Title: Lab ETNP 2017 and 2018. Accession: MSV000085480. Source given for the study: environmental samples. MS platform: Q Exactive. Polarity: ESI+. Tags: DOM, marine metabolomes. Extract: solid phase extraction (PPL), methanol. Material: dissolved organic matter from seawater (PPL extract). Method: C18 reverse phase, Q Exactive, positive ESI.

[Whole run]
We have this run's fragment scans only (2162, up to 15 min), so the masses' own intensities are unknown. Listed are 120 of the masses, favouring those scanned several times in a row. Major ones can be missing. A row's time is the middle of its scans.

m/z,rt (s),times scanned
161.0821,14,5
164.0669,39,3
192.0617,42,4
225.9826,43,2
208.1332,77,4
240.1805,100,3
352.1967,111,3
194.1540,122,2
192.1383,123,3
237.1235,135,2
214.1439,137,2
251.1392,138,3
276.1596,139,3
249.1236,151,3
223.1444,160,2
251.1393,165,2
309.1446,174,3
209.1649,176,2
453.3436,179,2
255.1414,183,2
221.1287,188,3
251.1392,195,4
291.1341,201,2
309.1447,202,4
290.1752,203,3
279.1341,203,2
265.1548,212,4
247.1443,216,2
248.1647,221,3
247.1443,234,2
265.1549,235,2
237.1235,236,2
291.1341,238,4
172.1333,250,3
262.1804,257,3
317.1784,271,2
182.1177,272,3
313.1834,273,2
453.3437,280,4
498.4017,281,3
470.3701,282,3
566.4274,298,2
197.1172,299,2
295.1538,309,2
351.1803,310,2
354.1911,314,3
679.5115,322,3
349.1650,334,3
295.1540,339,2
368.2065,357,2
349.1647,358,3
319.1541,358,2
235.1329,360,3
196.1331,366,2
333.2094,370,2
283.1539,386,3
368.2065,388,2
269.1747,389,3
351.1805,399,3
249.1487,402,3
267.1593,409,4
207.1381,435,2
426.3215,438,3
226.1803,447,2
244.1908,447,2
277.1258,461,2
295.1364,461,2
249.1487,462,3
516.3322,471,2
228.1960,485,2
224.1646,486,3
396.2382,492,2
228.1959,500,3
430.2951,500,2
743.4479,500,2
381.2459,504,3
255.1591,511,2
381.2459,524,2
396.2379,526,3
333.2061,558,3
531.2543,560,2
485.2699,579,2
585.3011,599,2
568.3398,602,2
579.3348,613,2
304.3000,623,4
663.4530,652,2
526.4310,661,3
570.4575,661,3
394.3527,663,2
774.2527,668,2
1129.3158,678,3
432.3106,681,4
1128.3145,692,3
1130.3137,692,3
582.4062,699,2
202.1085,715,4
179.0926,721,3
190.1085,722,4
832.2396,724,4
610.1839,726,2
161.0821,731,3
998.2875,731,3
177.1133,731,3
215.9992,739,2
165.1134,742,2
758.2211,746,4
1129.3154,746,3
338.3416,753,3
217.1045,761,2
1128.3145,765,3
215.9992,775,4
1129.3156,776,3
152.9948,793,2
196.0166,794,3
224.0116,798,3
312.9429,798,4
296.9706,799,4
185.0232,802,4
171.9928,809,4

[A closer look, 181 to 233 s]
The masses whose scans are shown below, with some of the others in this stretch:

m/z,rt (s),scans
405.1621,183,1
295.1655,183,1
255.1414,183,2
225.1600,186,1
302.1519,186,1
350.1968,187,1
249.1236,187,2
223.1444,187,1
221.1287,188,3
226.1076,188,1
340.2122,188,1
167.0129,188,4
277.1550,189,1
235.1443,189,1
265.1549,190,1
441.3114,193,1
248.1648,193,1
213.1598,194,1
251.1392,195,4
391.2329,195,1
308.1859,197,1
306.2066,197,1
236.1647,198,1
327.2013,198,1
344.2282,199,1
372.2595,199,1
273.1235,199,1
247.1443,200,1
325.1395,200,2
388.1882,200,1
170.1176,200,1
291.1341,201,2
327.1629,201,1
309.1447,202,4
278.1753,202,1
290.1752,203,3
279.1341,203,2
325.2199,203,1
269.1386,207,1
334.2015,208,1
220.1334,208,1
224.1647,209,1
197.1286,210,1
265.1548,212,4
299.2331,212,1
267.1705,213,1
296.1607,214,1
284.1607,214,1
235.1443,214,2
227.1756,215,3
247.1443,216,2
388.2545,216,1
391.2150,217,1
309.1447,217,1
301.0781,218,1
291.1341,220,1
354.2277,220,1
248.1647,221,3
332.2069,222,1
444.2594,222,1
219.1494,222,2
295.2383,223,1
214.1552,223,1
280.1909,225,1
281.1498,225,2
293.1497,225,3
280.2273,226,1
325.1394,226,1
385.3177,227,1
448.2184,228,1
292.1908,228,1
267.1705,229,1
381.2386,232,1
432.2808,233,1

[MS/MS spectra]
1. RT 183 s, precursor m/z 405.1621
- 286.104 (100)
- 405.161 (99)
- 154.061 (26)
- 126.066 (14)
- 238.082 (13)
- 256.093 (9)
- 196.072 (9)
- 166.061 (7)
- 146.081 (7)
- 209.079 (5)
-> Candidate ion formulas, none certain: C15H25N4O9+ 0.14. Low-mass fragments fit 154.061 C6H8N3O2+, 146.081 C6H12NO3+, 126.066 C5H8N3O+.

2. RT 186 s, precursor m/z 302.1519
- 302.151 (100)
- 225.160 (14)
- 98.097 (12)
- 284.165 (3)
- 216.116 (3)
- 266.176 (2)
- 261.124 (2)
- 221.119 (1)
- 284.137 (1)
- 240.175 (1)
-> Precursor loses HCl to 266.176. Low-mass fragments fit 98.097 C6H12N+.

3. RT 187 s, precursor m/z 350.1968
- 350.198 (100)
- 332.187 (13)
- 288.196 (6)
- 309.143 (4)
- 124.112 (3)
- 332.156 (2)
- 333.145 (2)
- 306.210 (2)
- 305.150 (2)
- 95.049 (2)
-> Best ion formula, uncertain: C19H28NO5+. A better scan would help confirm this.

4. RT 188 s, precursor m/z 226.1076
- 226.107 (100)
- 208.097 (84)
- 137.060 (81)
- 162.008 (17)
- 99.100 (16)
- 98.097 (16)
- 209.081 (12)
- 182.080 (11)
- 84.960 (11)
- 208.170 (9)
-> Ion C11H16NO4+, likely [M+H]+ of C11H15NO4; structure open. Estimated probability 0.85.
Assigned peaks:
  98.097: C6H12N+ (C5H4O4 lost)
  137.060: C8H9O2+ (C3H7NO2 lost)
  208.097: C11H14NO3+ (H2O lost)
  209.081: C11H13O4+ (NH3 lost)
  226.107: C11H16NO4+ (precursor)

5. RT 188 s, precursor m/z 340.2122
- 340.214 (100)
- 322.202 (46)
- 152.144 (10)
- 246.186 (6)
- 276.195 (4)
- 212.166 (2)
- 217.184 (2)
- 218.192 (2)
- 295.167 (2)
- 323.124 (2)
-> Ion C18H30NO5+, likely [M+H]+ of C18H29NO5; structure open. Estimated probability 0.70.
Assigned peaks:
  152.144: C10H18N+ (C8H12O5 lost)
  246.186: C16H24NO+ (C2H6O4 lost)
  276.195: C17H26NO2+ (CH2O2 + H2O lost)
  322.202: C18H28NO4+ (H2O lost)
  340.214: C18H30NO5+ (precursor)

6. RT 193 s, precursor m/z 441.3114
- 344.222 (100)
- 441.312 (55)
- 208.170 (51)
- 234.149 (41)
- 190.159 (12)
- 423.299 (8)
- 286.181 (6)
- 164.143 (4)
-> The ion is C27H41N2O3+. Estimated probability 0.98.
Assigned peaks:
  190.159: C13H20N+
  208.170: C13H22NO+
  234.149: C14H20NO2+
  286.181: C18H24NO2+ (C9H17NO lost)
  344.222: C21H30NO3+ (C6H11N lost)
  441.312: C27H41N2O3+ (precursor)

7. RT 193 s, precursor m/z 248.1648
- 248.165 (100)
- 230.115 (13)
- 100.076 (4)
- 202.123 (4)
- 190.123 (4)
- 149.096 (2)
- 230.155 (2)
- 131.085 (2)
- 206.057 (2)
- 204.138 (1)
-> The ion is C15H22NO2+. Estimated probability 1.00.
Assigned peaks:
  100.076: C5H10NO+ (C10H12O lost)
  131.085: C10H11+ (C5H11NO2 lost)
  149.096: C10H13O+ (C5H9NO lost)
  190.123: C12H16NO+ (C3H6O lost)
  202.123: C13H16NO+ (C2H6O lost)
  204.138: C13H18NO+ (C2H4O lost)
  230.155: C15H20NO+ (H2O lost)
  248.165: C15H22NO2+ (precursor)

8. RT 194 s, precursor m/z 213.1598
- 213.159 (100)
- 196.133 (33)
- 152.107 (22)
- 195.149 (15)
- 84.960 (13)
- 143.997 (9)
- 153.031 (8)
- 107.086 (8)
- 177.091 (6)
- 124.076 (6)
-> The ion is C11H21N2O2+. Estimated probability 0.99.
Assigned peaks:
  107.086: C8H11+ (C3H10N2O2 lost)
  124.076: C7H10NO+ (C4H11NO lost)
  152.107: C9H14NO+ (C2H7NO lost)
  195.149: C11H19N2O+ (H2O lost)
  196.133: C11H18NO2+ (NH3 lost)
  213.159: C11H21N2O2+ (precursor)

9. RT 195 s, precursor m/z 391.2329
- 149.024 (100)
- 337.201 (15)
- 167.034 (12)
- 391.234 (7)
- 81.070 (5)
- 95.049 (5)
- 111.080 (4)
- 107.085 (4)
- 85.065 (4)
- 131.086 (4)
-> Best ion formula, uncertain: C19H35O8+. The call may need more than this one scan. Estimated probability 0.51.
Assigned peaks:
  81.070: C6H9+
  85.065: C5H9O+
  95.049: C6H7O+
  107.085: C8H11+
  111.080: C7H11O+
  149.024: C8H5O3+
  167.034: C8H7O4+
  337.201: C19H29O5+ (3 H2O lost)
  391.234: C19H35O8+ (precursor)

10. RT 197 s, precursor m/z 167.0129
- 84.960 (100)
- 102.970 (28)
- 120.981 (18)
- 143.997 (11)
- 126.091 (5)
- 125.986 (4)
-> Likely inorganic or metal-containing ion. Estimated probability 0.80.

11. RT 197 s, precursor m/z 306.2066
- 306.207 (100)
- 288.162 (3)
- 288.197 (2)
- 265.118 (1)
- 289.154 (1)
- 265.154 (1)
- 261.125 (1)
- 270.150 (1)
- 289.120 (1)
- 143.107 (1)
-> Best ion formula, uncertain: C18H28NO3+.

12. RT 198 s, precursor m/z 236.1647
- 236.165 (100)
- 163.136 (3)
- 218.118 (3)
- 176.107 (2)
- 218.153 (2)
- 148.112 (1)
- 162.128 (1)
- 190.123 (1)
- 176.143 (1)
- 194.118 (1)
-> Best ion formula, uncertain: C14H22NO2+. Estimated probability 0.67.
Assigned peaks:
  148.112: C10H14N+ (C4H8O2 lost)
  162.128: C11H16N+ (C3H6O2 lost)
  163.136: C11H17N+•
  176.107: C11H14NO+ (C3H8O lost)
  176.143: C12H18N+ (C2H4O2 lost)
  190.123: C12H16NO+ (C2H6O lost)
  194.118: C11H16NO2+ (C3H6 lost)
  218.153: C14H20NO+ (H2O lost)
  236.165: C14H22NO2+ (precursor)

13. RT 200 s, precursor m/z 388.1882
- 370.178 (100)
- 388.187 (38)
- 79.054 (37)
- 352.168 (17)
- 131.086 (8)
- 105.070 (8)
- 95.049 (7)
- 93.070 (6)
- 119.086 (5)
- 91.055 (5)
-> Candidate ion formulas, none certain: C18H31NO6P+ 0.73; C19H31ClNO5+ 0.09. If right, neutral C18H30NO6P, [M+H]+. If C18H31NO6P+: fragment formulas: 370.178 C18H29NO5P+, 352.168 C18H27NO4P+, 131.086 C10H11+, 119.086 C9H11+, 105.070 C8H9+, 95.049 C6H7O+, 93.070 C7H9+, 91.055 C7H7+, 79.054 C6H7+. Precursor loses H2O to 370.178, 2 H2O to 352.168.

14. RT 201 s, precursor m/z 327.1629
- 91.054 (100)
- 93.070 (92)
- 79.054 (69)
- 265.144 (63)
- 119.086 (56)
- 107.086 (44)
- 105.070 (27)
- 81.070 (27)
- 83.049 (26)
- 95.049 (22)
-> Candidate ion formulas, none certain: C17H27O4S+ 0.78. If right, neutral C17H26O4S, [M+H]+. If C17H27O4S+: fragment formulas: 265.144 C15H21O4+, 119.086 C9H11+, 107.086 C8H11+, 105.070 C8H9+, 95.049 C6H7O+, 93.070 C7H9+, 91.054 C7H7+, 83.049 C5H7O+, 81.070 C6H9+, 79.054 C6H7+.

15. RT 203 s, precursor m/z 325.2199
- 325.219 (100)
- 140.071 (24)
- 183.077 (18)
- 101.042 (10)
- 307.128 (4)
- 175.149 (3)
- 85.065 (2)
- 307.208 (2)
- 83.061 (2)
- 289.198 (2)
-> Low-mass fragments fit 85.065 C5H9O+, 83.061 C4H7N2+.

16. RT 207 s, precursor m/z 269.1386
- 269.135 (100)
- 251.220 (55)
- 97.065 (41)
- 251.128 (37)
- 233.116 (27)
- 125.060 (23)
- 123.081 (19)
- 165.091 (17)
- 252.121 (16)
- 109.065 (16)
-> Precursor loses H2O to 251.128, C6H10O4 to 123.081. Low-mass fragments fit 125.060 C7H9O2+, 123.081 C8H11O+, 109.065 C7H9O+, 97.065 C6H9O+.

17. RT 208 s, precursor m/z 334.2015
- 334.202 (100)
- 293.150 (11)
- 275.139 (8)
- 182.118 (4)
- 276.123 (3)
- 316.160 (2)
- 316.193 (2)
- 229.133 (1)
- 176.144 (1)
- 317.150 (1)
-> Best ion formula, uncertain: C19H28NO4+. A better scan would help confirm this.

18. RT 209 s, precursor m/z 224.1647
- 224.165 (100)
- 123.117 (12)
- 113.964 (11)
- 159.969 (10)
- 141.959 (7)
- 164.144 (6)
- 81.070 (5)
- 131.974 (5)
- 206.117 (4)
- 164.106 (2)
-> Best ion formula, uncertain: C13H22NO2+. May be an in-source fragment.

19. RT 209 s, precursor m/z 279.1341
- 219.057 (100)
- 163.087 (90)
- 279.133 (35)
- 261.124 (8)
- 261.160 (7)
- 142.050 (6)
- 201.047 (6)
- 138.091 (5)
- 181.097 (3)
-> The ion is C14H19N2O4+. A better scan would help confirm this.

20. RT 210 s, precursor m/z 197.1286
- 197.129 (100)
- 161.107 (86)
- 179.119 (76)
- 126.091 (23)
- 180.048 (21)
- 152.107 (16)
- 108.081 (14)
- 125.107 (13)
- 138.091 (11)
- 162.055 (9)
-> The ion is C10H17N2O2+. Estimated probability 1.00.
Assigned peaks:
  108.081: C7H10N+ (C3H7NO2 lost)
  125.107: C7H13N2+ (C3H4O2 lost)
  126.091: C7H12NO+ (C3H5NO lost)
  138.091: C8H12NO+ (C2H5NO lost)
  152.107: C9H14NO+ (CH3NO lost)
  161.107: C10H13N2+ (2 H2O lost)
  179.119: C10H15N2O+ (H2O lost)
  197.129: C10H17N2O2+ (precursor)

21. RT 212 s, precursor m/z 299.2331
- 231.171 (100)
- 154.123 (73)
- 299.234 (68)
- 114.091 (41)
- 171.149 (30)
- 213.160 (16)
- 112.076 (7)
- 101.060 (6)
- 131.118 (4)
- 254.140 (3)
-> Ion C16H31N2O3+, likely [M+H]+ of C16H30N2O3; structure open. Estimated probability 0.72.
Assigned peaks:
  101.060: C5H9O2+ (C11H22N2O lost)
  112.076: C6H10NO+ (C10H21NO2 lost)
  114.091: C6H12NO+ (C10H19NO2 lost)
  154.123: C9H16NO+ (C7H15NO2 lost)
  171.149: C9H19N2O+ (C7H12O2 lost)
  213.160: C11H21N2O2+ (C5H10O lost)
  231.171: C11H23N2O3+ (C5H8 lost)
  299.234: C16H31N2O3+ (precursor)

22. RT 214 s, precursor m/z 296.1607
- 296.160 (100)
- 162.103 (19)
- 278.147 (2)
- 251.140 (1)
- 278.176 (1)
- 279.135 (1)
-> Ion C14H22N3O4+, likely [M+H]+ of C14H21N3O4; structure open. Estimated probability 0.79.
Assigned peaks:
  162.103: C9H12N3+ (C5H10O4 lost)
  296.160: C14H22N3O4+ (precursor)
Possible structures for C14H21N3O4 [M+H]+ (probability):
  Cc1cc2nc(N)n(CC(O)C(O)C(O)CO)c2cc1C (in silico): 19%
  none of these: 81%

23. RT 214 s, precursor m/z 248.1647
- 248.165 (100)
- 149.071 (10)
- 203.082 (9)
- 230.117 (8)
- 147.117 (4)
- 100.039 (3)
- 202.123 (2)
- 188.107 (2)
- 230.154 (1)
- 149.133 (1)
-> Best ion formula, uncertain: C15H22NO2+.

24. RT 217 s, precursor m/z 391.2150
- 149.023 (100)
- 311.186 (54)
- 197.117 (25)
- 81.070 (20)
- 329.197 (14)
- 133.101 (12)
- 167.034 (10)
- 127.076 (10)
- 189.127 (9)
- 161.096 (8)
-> Candidate ion formulas, none certain: C19H35O6S+ 0.35. Low-mass fragments fit 133.101 C10H13+, 127.076 C7H11O2+, 81.070 C6H9+.

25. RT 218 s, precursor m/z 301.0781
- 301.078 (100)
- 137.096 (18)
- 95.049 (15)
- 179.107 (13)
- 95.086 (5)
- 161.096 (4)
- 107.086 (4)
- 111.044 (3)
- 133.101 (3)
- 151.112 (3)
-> Low-mass fragments fit 137.096 C9H13O+, 111.044 C6H7O2+, 107.086 C8H11+, 95.086 C7H11+, 95.049 C6H7O+.

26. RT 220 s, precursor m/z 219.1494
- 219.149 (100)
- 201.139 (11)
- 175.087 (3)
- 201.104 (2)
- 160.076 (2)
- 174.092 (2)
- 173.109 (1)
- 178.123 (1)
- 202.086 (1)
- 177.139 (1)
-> Ion C13H19N2O+, likely [M+H]+ of C13H18N2O; structure open. Estimated probability 0.75.
Assigned peaks:
  160.076: C10H10NO+ (C3H9N lost)
  174.092: C11H12NO+ (C2H7N lost)
  175.087: C10H11N2O+ (C3H8 lost)
  177.139: C11H17N2+ (C2H2O lost)
  178.123: C11H16NO+ (C2H3N lost)
  201.139: C13H17N2+ (H2O lost)
  219.149: C13H19N2O+ (precursor)

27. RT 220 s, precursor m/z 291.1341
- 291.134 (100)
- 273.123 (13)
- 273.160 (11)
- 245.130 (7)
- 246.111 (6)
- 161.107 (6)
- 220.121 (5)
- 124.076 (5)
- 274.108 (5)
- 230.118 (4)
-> The ion is C15H19N2O4+. Estimated probability 0.98.
Assigned peaks:
  124.076: C7H10NO+ (C8H9NO3 lost)
  161.107: C10H13N2+ (C5H6O4 lost)
  220.121: C12H16N2O2+•
  230.118: C14H16NO2+ (CH3NO2 lost)
  273.123: C15H17N2O3+ (H2O lost)
  274.108: C15H16NO4+ (NH3 lost)
  291.134: C15H19N2O4+ (precursor)

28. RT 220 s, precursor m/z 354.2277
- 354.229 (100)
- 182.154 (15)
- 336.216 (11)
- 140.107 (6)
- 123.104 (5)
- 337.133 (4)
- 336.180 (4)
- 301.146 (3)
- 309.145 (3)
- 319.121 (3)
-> Best ion formula, uncertain: C19H32NO5+. A better scan would help confirm this.

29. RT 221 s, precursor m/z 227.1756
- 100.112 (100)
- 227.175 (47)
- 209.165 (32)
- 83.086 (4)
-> The ion is C12H23N2O2+. Estimated probability 1.00.
Assigned peaks:
  83.086: C6H11+ (C6H12N2O2 lost)
  100.112: C6H14N+ (C6H9NO2 lost)
  209.165: C12H21N2O+ (H2O lost)
  227.175: C12H23N2O2+ (precursor)

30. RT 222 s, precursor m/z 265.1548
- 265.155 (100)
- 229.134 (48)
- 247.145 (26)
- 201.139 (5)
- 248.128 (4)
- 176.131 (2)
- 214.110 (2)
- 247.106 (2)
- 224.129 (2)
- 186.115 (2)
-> The ion is C14H21N2O3+. Estimated probability 0.99.
Assigned peaks:
  201.139: C13H17N2+ (CH2O2 + H2O lost)
  229.134: C14H17N2O+ (2 H2O lost)
  247.145: C14H19N2O2+ (H2O lost)
  248.128: C14H18NO3+ (NH3 lost)
  265.155: C14H21N2O3+ (precursor)

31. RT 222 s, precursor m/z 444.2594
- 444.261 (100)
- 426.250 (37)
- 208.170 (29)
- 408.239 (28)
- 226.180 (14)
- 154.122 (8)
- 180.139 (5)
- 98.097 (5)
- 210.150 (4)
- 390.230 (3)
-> Best ion formula, uncertain: C22H38NO8+. Estimated probability 0.67.
Assigned peaks:
  98.097: C6H12N+
  154.122: C9H16NO+
  180.139: C11H18NO+
  208.170: C13H22NO+
  210.150: C12H20NO2+
  226.180: C13H24NO2+
  408.239: C22H34NO6+ (2 H2O lost)
  426.250: C22H36NO7+ (H2O lost)
  444.261: C22H38NO8+ (precursor)

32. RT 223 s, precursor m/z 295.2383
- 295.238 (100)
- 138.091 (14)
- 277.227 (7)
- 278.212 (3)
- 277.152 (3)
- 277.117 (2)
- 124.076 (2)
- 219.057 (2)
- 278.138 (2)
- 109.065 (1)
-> Best ion formula, uncertain: C17H31N2O2+. Estimated probability 0.77.
Assigned peaks:
  109.065: C7H9O+ (C10H22N2O lost)
  124.076: C7H10NO+ (C10H21NO lost)
  138.091: C8H12NO+ (C9H19NO lost)
  277.227: C17H29N2O+ (H2O lost)
  278.212: C17H28NO2+ (NH3 lost)
  295.238: C17H31N2O2+ (precursor)

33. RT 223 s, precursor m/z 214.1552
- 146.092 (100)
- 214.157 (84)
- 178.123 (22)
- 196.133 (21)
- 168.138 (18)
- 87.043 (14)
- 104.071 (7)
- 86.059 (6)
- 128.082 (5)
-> Candidate ion formulas, none certain: C10H20N3O2+ 0.35. Precursor loses C5H8 to 146.092. Low-mass fragments fit 168.138 C10H18NO+, 146.092 C5H12N3O2+, 128.082 C5H10N3O+, 104.071 C4H10NO2+.

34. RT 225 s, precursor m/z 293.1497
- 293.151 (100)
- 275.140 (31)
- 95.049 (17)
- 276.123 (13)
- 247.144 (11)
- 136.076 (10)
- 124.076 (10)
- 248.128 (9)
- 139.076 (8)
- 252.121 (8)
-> The ion is C15H21N2O4+. Estimated probability 1.00.
Assigned peaks:
  95.049: C6H7O+ (C9H14N2O3 lost)
  124.076: C7H10NO+ (C8H11NO3 lost)
  136.076: C8H10NO+ (C7H11NO3 lost)
  139.076: C8H11O2+ (C7H10N2O2 lost)
  247.144: C14H19N2O2+ (CH2O2 lost)
  248.128: C14H18NO3+ (CH3NO lost)
  275.140: C15H19N2O3+ (H2O lost)
  276.123: C15H18NO4+ (NH3 lost)
  293.151: C15H21N2O4+ (precursor)
Possible structures for C15H20N2O4 [M+H]+ (probability):
  Bripiodionen, CC(C)C1OC(=C2C(=O)C(CC(N)=O)N=C2O)C=CC1C: 8%
  Epiderstatin, CC1CC(C)C(O)=NC1=CC(=O)CC1CC(=O)N=C(O)C1: 4%
  none of these: 88%

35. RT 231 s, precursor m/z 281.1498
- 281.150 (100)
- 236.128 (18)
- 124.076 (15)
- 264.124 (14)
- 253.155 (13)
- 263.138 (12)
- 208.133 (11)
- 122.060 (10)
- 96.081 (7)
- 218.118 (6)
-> The ion is C14H21N2O4+. Estimated probability 0.91.
Assigned peaks:
  96.081: C6H10N+ (C8H11NO4 lost)
  122.060: C7H8NO+ (C7H13NO3 lost)
  124.076: C7H10NO+ (C7H11NO3 lost)
  208.133: C12H18NO2+ (C2H3NO2 lost)
  218.118: C13H16NO2+ (CH5NO2 lost)
  236.128: C13H18NO3+ (CH3NO lost)
  253.155: C13H21N2O3+ (CO lost)
  264.124: C14H18NO4+ (NH3 lost)
  281.150: C14H21N2O4+ (precursor)

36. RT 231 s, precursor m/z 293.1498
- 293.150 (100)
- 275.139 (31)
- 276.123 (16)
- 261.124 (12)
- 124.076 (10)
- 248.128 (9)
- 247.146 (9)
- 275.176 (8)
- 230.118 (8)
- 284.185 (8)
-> The ion is C15H21N2O4+. Estimated probability 1.00.
Assigned peaks:
  124.076: C7H10NO+ (C8H11NO3 lost)
  230.118: C14H16NO2+ (CH5NO2 lost)
  248.128: C14H18NO3+ (CH3NO lost)
  261.124: C14H17N2O3+ (CH4O lost)
  275.139: C15H19N2O3+ (H2O lost)
  276.123: C15H18NO4+ (NH3 lost)
  293.150: C15H21N2O4+ (precursor)
Possible structures for C15H20N2O4 [M+H]+ (probability):
  Bripiodionen, CC(C)C1OC(=C2C(=O)C(CC(N)=O)N=C2O)C=CC1C: 8%
  Epiderstatin, CC1CC(C)C(O)=NC1=CC(=O)CC1CC(=O)N=C(O)C1: 4%
  none of these: 88%

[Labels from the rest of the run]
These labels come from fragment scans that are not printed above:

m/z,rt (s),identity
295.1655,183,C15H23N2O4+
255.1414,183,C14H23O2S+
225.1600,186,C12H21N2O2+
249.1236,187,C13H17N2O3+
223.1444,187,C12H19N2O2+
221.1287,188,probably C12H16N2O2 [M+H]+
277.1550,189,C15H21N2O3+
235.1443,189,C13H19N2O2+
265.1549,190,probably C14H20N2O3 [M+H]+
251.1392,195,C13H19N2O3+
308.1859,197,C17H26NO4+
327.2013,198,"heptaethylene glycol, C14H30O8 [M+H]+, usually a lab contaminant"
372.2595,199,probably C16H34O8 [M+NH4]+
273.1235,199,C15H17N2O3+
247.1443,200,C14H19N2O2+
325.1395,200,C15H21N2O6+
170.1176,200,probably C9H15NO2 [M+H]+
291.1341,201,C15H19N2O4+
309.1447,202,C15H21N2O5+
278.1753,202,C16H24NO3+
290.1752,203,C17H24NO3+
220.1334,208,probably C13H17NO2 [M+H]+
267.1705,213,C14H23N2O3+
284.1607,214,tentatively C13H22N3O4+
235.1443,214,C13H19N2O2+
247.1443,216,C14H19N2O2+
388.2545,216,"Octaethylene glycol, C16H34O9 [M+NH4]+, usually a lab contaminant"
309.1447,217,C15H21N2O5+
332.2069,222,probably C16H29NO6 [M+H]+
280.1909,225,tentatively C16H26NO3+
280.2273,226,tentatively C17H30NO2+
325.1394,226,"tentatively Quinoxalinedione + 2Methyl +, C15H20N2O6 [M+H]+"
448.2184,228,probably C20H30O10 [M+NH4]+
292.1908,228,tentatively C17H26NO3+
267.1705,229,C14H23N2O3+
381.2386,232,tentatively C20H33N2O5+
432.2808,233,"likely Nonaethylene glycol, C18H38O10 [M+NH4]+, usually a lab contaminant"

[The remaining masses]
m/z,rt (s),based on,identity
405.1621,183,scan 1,no label
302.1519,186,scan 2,no label
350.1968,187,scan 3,tentatively C19H28NO5+
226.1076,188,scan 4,probably C11H15NO4 [M+H]+
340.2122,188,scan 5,probably C18H29NO5 [M+H]+
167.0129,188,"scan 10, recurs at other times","probably an inorganic or metal-containing ion (perhaps background, or a peak's tail)"
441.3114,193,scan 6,C27H41N2O3+
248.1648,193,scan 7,C15H22NO2+
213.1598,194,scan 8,C11H21N2O2+
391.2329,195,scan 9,tentatively C19H35O8+
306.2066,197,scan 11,tentatively C18H28NO3+
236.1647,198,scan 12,tentatively C14H22NO2+
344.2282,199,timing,"probably [M+NH4]+ of the molecule that gives 327.2013 (heptaethylene glycol), usually a lab contaminant"
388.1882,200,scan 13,no label
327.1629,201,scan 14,no label
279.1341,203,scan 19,probably C14H19N2O4+
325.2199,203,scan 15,no label
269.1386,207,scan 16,no label
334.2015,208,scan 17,tentatively C19H28NO4+
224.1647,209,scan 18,tentatively C13H22NO2+
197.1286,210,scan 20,C10H17N2O2+
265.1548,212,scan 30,C14H21N2O3+
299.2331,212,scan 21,probably C16H30N2O3 [M+H]+
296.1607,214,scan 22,probably C14H21N3O4 [M+H]+
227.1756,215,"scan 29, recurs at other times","C12H23N2O2+ (perhaps background, or a peak's tail)"
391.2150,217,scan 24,no label
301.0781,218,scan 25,no label
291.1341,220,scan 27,C15H19N2O4+
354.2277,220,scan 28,tentatively C19H32NO5+
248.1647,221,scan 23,tentatively C15H22NO2+
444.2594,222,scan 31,tentatively C22H38NO8+
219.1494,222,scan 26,probably C13H18N2O [M+H]+
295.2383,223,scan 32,tentatively C17H31N2O2+
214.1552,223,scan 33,no label
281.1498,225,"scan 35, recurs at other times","C14H21N2O4+ (perhaps background, or a peak's tail)"
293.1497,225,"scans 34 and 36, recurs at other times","C15H21N2O4+ (perhaps background, or a peak's tail)"
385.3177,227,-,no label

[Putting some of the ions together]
- At 198 s, 2 masses probably come from one molecule, heptaethylene glycol (C14H30O8), usually a lab contaminant: 327.2013 [M+H]+ and 344.2282 [M+NH4]+.